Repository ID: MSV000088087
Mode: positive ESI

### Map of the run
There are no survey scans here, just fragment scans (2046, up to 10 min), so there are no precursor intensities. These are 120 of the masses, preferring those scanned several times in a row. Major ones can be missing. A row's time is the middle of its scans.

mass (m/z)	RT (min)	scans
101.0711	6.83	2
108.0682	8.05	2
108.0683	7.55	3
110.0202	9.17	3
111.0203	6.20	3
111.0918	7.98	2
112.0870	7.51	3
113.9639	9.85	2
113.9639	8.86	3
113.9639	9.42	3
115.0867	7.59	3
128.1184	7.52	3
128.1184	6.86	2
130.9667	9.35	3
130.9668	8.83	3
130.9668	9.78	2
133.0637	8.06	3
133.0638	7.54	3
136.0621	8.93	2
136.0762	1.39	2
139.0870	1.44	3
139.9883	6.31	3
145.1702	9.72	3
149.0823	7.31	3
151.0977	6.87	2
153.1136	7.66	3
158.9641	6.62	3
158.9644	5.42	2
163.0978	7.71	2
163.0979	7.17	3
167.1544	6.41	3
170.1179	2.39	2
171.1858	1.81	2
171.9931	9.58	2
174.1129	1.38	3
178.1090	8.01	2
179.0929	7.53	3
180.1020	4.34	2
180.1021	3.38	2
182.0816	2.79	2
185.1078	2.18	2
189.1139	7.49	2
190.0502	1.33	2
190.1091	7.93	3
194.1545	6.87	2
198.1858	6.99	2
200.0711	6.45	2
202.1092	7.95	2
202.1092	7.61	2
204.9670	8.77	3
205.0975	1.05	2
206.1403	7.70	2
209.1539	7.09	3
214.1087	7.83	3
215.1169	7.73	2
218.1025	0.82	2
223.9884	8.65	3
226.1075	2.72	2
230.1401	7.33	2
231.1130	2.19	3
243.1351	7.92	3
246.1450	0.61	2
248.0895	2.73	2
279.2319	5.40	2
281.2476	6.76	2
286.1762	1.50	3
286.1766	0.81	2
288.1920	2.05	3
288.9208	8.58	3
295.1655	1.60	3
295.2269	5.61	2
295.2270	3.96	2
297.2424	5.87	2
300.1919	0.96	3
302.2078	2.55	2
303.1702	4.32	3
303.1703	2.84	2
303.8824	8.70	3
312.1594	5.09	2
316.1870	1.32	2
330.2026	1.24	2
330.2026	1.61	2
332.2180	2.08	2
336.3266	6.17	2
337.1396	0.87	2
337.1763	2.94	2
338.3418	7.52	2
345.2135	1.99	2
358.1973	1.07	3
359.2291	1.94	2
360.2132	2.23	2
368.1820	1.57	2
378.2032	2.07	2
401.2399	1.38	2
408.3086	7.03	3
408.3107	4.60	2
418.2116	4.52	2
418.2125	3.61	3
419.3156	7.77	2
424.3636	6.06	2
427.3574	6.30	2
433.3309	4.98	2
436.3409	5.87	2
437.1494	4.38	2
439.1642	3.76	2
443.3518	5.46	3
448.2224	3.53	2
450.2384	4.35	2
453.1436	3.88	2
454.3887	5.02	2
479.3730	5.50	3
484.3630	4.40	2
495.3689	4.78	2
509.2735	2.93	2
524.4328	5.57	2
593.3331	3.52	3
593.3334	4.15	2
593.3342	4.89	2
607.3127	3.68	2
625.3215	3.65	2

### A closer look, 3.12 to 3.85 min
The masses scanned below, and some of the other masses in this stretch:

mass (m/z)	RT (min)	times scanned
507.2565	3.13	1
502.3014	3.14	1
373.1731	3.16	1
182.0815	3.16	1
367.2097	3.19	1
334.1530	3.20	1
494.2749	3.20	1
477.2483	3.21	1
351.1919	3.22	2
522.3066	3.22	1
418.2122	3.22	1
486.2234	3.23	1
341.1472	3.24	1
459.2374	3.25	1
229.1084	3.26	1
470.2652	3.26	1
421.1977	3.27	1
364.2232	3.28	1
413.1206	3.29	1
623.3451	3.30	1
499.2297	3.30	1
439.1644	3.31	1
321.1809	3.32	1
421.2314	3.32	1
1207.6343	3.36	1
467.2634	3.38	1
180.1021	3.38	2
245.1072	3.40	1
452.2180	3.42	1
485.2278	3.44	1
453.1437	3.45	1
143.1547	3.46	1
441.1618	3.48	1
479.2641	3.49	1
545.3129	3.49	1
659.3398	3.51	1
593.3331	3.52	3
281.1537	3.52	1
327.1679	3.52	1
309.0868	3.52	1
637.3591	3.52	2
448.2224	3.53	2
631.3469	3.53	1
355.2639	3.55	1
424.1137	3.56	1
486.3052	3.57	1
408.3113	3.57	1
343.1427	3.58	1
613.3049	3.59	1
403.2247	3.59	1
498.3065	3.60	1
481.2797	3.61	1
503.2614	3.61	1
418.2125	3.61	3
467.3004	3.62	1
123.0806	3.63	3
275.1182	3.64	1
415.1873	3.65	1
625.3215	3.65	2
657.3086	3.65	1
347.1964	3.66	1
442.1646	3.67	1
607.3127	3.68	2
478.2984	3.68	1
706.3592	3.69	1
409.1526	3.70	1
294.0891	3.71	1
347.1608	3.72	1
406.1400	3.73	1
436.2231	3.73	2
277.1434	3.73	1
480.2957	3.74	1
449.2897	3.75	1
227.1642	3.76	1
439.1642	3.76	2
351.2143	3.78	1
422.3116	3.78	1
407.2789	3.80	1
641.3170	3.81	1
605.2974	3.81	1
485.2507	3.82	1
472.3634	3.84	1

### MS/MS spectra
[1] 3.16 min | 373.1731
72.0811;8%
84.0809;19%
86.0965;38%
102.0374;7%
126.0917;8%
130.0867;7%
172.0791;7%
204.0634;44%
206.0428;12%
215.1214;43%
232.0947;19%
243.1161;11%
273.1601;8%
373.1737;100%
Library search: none. No confident formula. Low-mass fragments fit 130.0867 C6H12NO2+, 126.0917 C7H12NO+, 86.0965 C5H12N+, 84.0809 C5H10N+, 72.0811 C4H10N+. Often a marker: 86.0965 (leucine or isoleucine immonium), 84.0809 (lysine or pipecolate immonium); isomers are possible.

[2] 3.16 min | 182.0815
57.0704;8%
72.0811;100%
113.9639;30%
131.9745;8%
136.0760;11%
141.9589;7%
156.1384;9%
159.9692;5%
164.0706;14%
The ion is C9H12NO3+.

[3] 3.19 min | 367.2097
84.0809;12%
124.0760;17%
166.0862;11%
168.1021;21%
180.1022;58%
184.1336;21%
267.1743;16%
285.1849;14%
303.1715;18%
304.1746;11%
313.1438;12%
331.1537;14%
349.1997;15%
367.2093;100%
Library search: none. No confident formula. Neutral losses: H2O to 349.1997. Low-mass fragments fit 124.0760 C7H10NO+, 84.0809 C5H10N+. Often a marker: 84.0809 (lysine or pipecolate immonium); isomers are possible.

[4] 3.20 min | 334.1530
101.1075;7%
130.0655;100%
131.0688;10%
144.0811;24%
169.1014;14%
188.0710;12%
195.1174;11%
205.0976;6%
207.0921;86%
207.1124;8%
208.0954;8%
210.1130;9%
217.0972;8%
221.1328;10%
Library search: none. No confident formula. Low-mass fragments fit 169.1014 C13H13+, 144.0811 C10H10N+, 130.0655 C9H8N+, 101.1075 C5H13N2+. Often a marker: 130.0655 (indole methylene); isomers are possible.

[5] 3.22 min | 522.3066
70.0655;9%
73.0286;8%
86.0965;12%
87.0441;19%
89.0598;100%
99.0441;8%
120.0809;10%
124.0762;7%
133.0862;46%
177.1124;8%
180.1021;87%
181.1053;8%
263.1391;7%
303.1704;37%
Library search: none. No confident formula. Low-mass fragments fit 133.0862 C6H13O3+, 124.0762 C7H10NO+, 120.0809 C8H10N+, 99.0441 C5H7O2+, 89.0598 C4H9O2+, 87.0441 C4H7O2+, 86.0965 C5H12N+, 73.0286 C3H5O2+, 70.0655 C4H8N+. Often a marker: 133.0862 (polyethylene glycol unit), 89.0598 (polyethylene glycol unit); isomers are possible.

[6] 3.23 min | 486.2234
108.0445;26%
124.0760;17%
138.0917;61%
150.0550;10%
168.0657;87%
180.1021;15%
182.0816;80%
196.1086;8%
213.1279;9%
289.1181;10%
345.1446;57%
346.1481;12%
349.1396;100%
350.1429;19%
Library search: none. Ranked ion formulas (unconfirmed): C25H32N3O7+ 0.50. The first would be C25H31N3O7 as [M+H]+. Assuming C25H32N3O7+: assigned ions: 349.1396 C17H21N2O6+, 345.1446 C18H21N2O5+, 289.1181 C15H17N2O4+, 213.1279 C15H17O+, 196.1086 C9H14N3O2+, 182.0816 C9H12NO3+, 180.1021 C10H14NO2+, 168.0657 C8H10NO3+, 150.0550 C8H8NO2+, 138.0917 C8H12NO+, 124.0760 C7H10NO+, 108.0445 C6H6NO+.

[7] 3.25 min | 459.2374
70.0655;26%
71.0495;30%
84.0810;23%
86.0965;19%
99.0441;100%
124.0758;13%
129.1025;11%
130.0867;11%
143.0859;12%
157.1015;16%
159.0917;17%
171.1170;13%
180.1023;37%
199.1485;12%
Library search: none. No confident formula. Low-mass fragments fit 171.1170 C13H15+, 159.0917 C10H11N2+, 157.1015 C12H13+, 143.0859 C11H11+, 130.0867 C6H12NO2+, 129.1025 C6H13N2O+, 124.0758 C7H10NO+, 99.0441 C5H7O2+, 86.0965 C5H12N+, 84.0810 C5H10N+, 71.0495 C4H7O+, 70.0655 C4H8N+. Often a marker: 159.0917 (tryptophan immonium), 86.0965 (leucine or isoleucine immonium), 84.0810 (lysine or pipecolate immonium); isomers are possible.

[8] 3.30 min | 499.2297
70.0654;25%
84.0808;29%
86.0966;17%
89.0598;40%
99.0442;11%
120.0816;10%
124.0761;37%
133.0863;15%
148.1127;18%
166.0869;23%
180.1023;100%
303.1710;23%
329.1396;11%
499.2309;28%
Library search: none. No confident formula. Low-mass fragments fit 166.0869 C9H12NO2+, 148.1127 C10H14N+, 133.0863 C6H13O3+, 124.0761 C7H10NO+, 99.0442 C5H7O2+, 89.0598 C4H9O2+, 86.0966 C5H12N+, 84.0808 C5H10N+, 70.0654 C4H8N+. Often a marker: 133.0863 (polyethylene glycol unit), 89.0598 (polyethylene glycol unit), 86.0966 (leucine or isoleucine immonium); isomers are possible.

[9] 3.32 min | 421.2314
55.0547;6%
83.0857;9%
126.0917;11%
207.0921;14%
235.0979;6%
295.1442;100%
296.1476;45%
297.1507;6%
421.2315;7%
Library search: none. No confident formula. Low-mass fragments fit 126.0917 C7H12NO+, 83.0857 C6H11+, 55.0547 C4H7+.

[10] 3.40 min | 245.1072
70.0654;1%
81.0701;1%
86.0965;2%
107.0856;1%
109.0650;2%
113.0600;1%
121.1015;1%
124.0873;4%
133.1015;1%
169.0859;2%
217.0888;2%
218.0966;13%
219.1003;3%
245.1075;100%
Best ion formula, uncertain: C17H13N2+. This spectrum alone may not be enough to confirm it.
Peak assignments: 217.0888 = C16H11N+•; 218.0966 = C16H12N+; 245.1075 = precursor

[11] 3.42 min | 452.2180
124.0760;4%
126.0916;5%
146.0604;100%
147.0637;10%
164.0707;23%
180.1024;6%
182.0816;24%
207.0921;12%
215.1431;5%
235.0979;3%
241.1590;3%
Best ion formula, uncertain: C25H30N3O5+.
Peak assignments: 124.0760 = C7H10NO+; 126.0916 = C7H12NO+; 146.0604 = C9H8NO+; 164.0707 = C9H10NO2+; 180.1024 = C10H14NO2+; 182.0816 = C9H12NO3+; 207.0921 = C14H11N2+; 215.1431 = C15H19O+

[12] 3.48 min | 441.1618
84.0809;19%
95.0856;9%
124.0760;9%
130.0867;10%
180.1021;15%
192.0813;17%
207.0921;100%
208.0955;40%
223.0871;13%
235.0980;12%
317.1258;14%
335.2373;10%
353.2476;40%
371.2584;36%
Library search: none. No confident formula. Low-mass fragments fit 130.0867 C6H12NO2+, 124.0760 C7H10NO+, 95.0856 C7H11+, 84.0809 C5H10N+. Often a marker: 84.0809 (lysine or pipecolate immonium); isomers are possible.

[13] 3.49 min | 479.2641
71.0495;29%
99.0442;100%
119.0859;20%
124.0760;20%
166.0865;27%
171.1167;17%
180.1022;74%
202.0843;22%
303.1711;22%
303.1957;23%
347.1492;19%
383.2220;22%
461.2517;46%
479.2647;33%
Ion C26H39O8+, likely [M+H]+ of C26H38O8; structure open.
Peak assignments: 71.0495 = C4H7O+; 99.0442 = C5H7O2+; 119.0859 = C9H11+; 171.1167 = C13H15+; 303.1957 = C19H27O3+; 347.1492 = C19H23O6+; 383.2220 = C24H31O4+; 479.2647 = precursor

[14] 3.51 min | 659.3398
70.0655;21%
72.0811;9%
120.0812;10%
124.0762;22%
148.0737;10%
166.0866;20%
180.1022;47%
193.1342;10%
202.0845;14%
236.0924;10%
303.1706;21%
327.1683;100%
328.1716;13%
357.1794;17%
Best ion formula, uncertain: C32H47N6O9+. This spectrum alone may not be enough to confirm it.
Peak assignments: 70.0655 = C4H8N+; 72.0811 = C4H10N+; 120.0812 = C8H10N+; 124.0762 = C7H10NO+; 166.0866 = C9H12NO2+; 180.1022 = C10H14NO2+; 193.1342 = C11H17N2O+; 236.0924 = C12H14NO4+; 303.1706 = C17H23N2O3+

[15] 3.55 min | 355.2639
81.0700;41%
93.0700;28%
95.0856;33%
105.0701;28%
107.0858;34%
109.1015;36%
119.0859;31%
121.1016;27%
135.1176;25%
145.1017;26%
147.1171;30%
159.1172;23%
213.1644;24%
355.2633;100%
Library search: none. No confident formula. Low-mass fragments fit 159.1172 C12H15+, 147.1171 C11H15+, 145.1017 C11H13+, 135.1176 C10H15+, 121.1016 C9H13+, 119.0859 C9H11+, 109.1015 C8H13+, 107.0858 C8H11+, 105.0701 C8H9+, 95.0856 C7H11+, 93.0700 C7H9+, 81.0700 C6H9+.

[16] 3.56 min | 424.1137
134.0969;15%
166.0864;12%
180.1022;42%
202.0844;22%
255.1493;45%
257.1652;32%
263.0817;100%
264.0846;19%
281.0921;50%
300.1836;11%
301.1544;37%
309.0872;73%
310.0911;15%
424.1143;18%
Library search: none. No confident formula. Low-mass fragments fit 134.0969 C9H12N+.

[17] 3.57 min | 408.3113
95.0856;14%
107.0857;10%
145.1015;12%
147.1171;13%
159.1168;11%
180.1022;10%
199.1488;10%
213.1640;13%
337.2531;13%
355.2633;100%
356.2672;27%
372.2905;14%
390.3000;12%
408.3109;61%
[M+NH4]+ of C24H38O4; a weak lead is 7alpha-hydroxy-3-oxo-5beta-cholan-24-oate, CC(CCC(=O)O)C1CCC2C3C(O)CC4CC(=O)CCC4(C)C3CCC12C or something close to it.
Peak assignments: 95.0856 = C7H11+; 107.0857 = C8H11+; 145.1015 = C11H13+; 147.1171 = C11H15+; 159.1168 = C12H15+; 180.1022 = C10H14NO2+; 199.1488 = C15H19+; 213.1640 = C16H21+; 337.2531 = C24H33O+; 355.2633 = C24H35O2+; 372.2905 = C24H38NO2+; 390.3000 = C24H40NO3+; 408.3109 = precursor

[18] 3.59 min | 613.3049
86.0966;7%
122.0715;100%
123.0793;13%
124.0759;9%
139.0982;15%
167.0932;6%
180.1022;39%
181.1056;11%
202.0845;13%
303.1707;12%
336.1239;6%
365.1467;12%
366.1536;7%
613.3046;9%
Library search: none. No confident formula. Low-mass fragments fit 167.0932 C7H11N4O+, 139.0982 C6H11N4+, 124.0759 C7H10NO+, 122.0715 C6H8N3+, 86.0966 C5H12N+.

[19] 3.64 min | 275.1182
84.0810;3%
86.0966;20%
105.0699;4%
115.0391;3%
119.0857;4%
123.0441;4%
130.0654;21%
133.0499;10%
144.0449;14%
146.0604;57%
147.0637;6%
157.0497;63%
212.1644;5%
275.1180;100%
Ion C18H15N2O+, likely [M+H]+ of C18H14N2O; structure open.

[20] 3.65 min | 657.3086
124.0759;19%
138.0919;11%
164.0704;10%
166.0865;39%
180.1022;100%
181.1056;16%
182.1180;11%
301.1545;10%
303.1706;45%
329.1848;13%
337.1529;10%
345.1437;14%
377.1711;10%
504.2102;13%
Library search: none. No confident formula. Low-mass fragments fit 138.0919 C8H12NO+, 124.0759 C7H10NO+.

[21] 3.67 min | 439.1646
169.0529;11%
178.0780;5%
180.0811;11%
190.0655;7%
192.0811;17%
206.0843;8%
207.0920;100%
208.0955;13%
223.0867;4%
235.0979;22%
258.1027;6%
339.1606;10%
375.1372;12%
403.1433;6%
[M+H]+ of C22H23ClN6O2; a weak lead is CC(O)CCc1nc(Cl)c(CO)n1Cc1ccc(-c2ccccc2-c2nn[nH]n2)cc1 or something close to it.
Chance of each structure for C22H23ClN6O2 [M+H]+: CC(O)CCc1nc(Cl)c(CO)n1Cc1ccc(-c2ccccc2-c2nn[nH]n2)cc1: 41%; CCCC(O)c1nc(Cl)c(CO)n1Cc1ccc(-c2ccccc2-c2nn[nH]n2)cc1: 6%; not listed: 53%
Peak assignments: 169.0529 = C8H10ClN2+; 180.0811 = C13H10N+; 190.0655 = C14H8N+; 192.0811 = C14H10N+; 207.0920 = C14H11N2+; 223.0867 = C14H11N2O+; 235.0979 = C14H11N4+; 258.1027 = C17H12N3+; 339.1606 = C22H19N4+; 403.1433 = C22H20ClN6+

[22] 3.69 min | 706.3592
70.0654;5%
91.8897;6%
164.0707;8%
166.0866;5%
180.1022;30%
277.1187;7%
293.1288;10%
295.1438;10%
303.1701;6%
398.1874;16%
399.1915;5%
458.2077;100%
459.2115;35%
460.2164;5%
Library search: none. No confident formula. Low-mass fragments fit 166.0866 C9H12NO2+, 70.0654 C4H8N+.

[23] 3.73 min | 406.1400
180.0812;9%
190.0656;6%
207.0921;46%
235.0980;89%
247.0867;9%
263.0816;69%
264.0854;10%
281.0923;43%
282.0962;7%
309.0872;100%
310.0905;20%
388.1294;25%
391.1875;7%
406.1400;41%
Ion C22H20N3O5+, likely [M+H]+ of C22H19N3O5; structure open.
Chance of each structure for C22H19N3O5 [M+H]+: O=C(O)C1CCCN1C(=O)c1cc2c([nH]c3ccccc32)c(-c2ccc(CO)o2)n1 (in silico): 16%; O=C(O)C1CCCN1C(=O)c1cccc(Nc2c(Nc3ccccc3)c(=O)c2=O)c1: 4%; not listed: 80%
Peak assignments: 180.0812 = C13H10N+; 190.0656 = C14H8N+; 207.0921 = C14H11N2+; 247.0867 = C16H11N2O+; 263.0816 = C16H11N2O2+; 281.0923 = C16H13N2O3+; 309.0872 = C17H13N2O4+; 388.1294 = C22H18N3O4+; 406.1400 = precursor

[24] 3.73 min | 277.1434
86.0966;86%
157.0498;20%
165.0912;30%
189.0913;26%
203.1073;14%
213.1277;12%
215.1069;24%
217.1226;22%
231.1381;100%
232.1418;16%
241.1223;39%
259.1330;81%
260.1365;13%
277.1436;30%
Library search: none. No confident formula. Neutral losses: H2O to 259.1330, 2 H2O to 241.1223, CH2O2 to 231.1381, C2H4O2 to 217.1226. Low-mass fragments fit 157.0498 C7H9O4+, 86.0966 C5H12N+. Often a marker: 86.0966 (leucine or isoleucine immonium); isomers are possible.

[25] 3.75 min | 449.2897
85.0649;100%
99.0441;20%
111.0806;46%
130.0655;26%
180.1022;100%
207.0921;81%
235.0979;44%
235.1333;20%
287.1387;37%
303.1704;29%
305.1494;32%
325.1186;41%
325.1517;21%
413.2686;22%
Best ion formula, uncertain: C26H41O6+.

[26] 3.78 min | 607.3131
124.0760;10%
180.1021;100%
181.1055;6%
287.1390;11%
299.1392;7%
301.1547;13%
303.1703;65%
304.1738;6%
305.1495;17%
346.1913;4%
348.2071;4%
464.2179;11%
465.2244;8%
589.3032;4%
Best ion formula, uncertain: C33H43N4O7+. Class: Tetrapyrroles and derivatives.
Peak assignments: 124.0760 = C7H10NO+; 180.1021 = C10H14NO2+; 287.1390 = C16H19N2O3+; 299.1392 = C17H19N2O3+; 301.1547 = C17H21N2O3+; 303.1703 = C17H23N2O3+; 305.1495 = C16H21N2O4+; 348.2071 = C22H26N3O+; 464.2179 = C26H30N3O5+; 589.3032 = C33H41N4O6+

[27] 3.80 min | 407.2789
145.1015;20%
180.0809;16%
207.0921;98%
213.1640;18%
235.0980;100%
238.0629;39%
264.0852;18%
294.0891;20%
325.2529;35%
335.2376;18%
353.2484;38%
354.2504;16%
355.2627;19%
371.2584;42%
Best ion formula, uncertain: C24H39O5+.

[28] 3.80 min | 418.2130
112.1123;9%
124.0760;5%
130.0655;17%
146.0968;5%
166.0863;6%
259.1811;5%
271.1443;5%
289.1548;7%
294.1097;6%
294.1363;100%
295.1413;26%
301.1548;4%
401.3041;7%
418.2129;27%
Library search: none. Ranked ion formulas (unconfirmed): C25H28N3O3+ 0.39. Low-mass fragments fit 130.0655 C9H8N+, 124.0760 C7H10NO+, 112.1123 C7H14N+. Often a marker: 130.0655 (indole methylene); isomers are possible.

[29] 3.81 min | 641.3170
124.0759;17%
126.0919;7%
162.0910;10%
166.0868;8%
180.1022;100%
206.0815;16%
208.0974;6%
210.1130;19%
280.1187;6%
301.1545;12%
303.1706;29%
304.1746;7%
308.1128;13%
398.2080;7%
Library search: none. No confident formula. Low-mass fragments fit 166.0868 C9H12NO2+, 126.0919 C7H12NO+, 124.0759 C7H10NO+.

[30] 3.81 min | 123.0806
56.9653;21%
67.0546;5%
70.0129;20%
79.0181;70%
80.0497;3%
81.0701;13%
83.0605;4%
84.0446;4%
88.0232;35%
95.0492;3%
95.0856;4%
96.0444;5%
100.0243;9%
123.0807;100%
Ion C8H11O+, likely [M+H]+ of C8H10O; structure open.

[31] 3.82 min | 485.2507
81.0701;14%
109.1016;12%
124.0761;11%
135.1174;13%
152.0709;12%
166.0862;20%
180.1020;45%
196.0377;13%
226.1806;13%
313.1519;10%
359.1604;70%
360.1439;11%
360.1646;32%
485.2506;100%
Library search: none. No confident formula. Low-mass fragments fit 152.0709 C8H10NO2+, 135.1174 C10H15+, 124.0761 C7H10NO+, 109.1016 C8H13+, 81.0701 C6H9+.

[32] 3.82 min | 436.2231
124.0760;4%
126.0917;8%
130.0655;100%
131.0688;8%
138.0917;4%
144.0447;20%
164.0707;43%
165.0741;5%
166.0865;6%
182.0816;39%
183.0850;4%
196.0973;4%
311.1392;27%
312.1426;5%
Best ion formula, uncertain: C25H30N3O4+.
Peak assignments: 124.0760 = C7H10NO+; 126.0917 = C7H12NO+; 130.0655 = C9H8N+; 138.0917 = C8H12NO+; 144.0447 = C9H6NO+; 164.0707 = C9H10NO2+; 166.0865 = C9H12NO2+; 182.0816 = C9H12NO3+; 311.1392 = C18H19N2O3+

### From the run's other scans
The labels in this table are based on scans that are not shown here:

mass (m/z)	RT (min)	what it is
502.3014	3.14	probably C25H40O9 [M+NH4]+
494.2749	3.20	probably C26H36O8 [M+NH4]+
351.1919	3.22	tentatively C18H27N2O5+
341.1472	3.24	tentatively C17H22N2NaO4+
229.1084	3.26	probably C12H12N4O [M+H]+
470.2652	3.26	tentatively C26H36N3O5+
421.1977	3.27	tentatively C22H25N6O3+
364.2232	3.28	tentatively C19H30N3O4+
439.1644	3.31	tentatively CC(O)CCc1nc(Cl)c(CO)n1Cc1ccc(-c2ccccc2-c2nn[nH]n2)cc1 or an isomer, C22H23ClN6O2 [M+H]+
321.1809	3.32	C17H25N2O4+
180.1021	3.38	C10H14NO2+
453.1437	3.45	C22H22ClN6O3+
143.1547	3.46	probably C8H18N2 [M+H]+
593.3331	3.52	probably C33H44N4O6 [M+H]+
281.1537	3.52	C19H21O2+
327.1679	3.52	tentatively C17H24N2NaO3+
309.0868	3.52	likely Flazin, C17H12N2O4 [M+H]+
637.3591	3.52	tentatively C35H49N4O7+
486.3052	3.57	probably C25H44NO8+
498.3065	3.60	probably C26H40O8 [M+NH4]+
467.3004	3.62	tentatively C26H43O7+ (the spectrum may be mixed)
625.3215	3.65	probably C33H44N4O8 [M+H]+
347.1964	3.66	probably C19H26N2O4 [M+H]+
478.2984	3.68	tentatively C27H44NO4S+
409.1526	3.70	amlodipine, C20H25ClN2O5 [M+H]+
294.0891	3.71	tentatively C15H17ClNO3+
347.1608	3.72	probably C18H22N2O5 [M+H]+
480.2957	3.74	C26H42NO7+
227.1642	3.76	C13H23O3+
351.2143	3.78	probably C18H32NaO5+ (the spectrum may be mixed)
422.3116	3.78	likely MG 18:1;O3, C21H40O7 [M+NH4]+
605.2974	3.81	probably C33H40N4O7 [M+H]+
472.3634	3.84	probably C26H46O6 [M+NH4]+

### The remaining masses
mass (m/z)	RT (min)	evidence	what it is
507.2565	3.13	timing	probably [M+Na]+ of the molecule that gives 502.3014 (C25H40O9)
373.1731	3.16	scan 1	unlabelled
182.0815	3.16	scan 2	probably C9H12NO3+
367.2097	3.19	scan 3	unlabelled
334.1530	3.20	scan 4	unlabelled
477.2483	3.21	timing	probably [M+H]+ of the molecule that gives 494.2749 (C26H36O8)
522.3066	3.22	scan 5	unlabelled
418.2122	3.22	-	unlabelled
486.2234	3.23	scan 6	unlabelled
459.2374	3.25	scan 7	unlabelled
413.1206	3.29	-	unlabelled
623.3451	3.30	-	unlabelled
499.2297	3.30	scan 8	unlabelled
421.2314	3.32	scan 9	unlabelled
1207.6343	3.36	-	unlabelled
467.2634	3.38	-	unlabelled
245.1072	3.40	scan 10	tentatively C17H13N2+
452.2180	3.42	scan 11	tentatively C25H30N3O5+
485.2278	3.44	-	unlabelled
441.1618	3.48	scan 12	unlabelled
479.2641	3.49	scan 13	probably C26H38O8 [M+H]+
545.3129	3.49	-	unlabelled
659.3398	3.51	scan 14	tentatively C32H47N6O9+
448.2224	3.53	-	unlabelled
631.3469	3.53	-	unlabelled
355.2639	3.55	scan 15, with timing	probably [M+H-2H2O]+ of the molecule that gives 408.3113 (tentatively 7alpha-hydroxy-3-oxo-5beta-cholan-24-oate or an isomer)
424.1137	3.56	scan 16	unlabelled
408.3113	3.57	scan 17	tentatively 7alpha-hydroxy-3-oxo-5beta-cholan-24-oate or an isomer, C24H38O4 [M+NH4]+
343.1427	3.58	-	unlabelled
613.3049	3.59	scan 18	unlabelled
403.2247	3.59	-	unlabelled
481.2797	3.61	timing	probably [M+H]+ of the molecule that gives 498.3065 (C26H40O8)
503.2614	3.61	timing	probably [M+Na]+ of the molecule that gives 498.3065 (C26H40O8)
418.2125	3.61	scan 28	unlabelled
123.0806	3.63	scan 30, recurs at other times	probably C8H10O [M+H]+ (perhaps background, or a peak's tail)
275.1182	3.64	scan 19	probably C18H14N2O [M+H]+
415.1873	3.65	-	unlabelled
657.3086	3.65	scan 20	unlabelled
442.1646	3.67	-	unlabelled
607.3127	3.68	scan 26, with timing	probably [M+H-H2O]+ of the molecule that gives 625.3215 (C33H44N4O8)
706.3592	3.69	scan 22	unlabelled
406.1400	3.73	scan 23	probably C22H19N3O5 [M+H]+
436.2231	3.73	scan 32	tentatively C25H30N3O4+
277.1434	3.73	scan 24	unlabelled
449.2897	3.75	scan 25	tentatively C26H41O6+
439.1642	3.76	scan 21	tentatively CC(O)CCc1nc(Cl)c(CO)n1Cc1ccc(-c2ccccc2-c2nn[nH]n2)cc1 or an isomer, C22H23ClN6O2 [M+H]+
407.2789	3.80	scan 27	tentatively C24H39O5+
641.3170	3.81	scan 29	unlabelled
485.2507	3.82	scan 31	unlabelled

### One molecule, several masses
- At 3.14 min, 2 masses probably come from one molecule, C25H40O9: 502.3014 [M+NH4]+ and 507.2565 [M+Na]+.
- At 3.20 min, 2 masses probably come from one molecule, C26H36O8: 494.2749 [M+NH4]+ and 477.2483 [M+H]+.
- At 3.57 min, 2 masses probably come from one molecule, tentatively 7alpha-hydroxy-3-oxo-5beta-cholan-24-oate or an isomer (C24H38O4): 408.3113 [M+NH4]+ and 355.2639 [M+H-2H2O]+.
- At 3.60 min, 3 masses probably come from one molecule, C26H40O8: 498.3065 [M+NH4]+, 481.2797 [M+H]+ and 503.2614 [M+Na]+.
- At 3.65 min, 2 masses probably come from one molecule, C33H44N4O8: 625.3215 [M+H]+ and 607.3127 [M+H-H2O]+.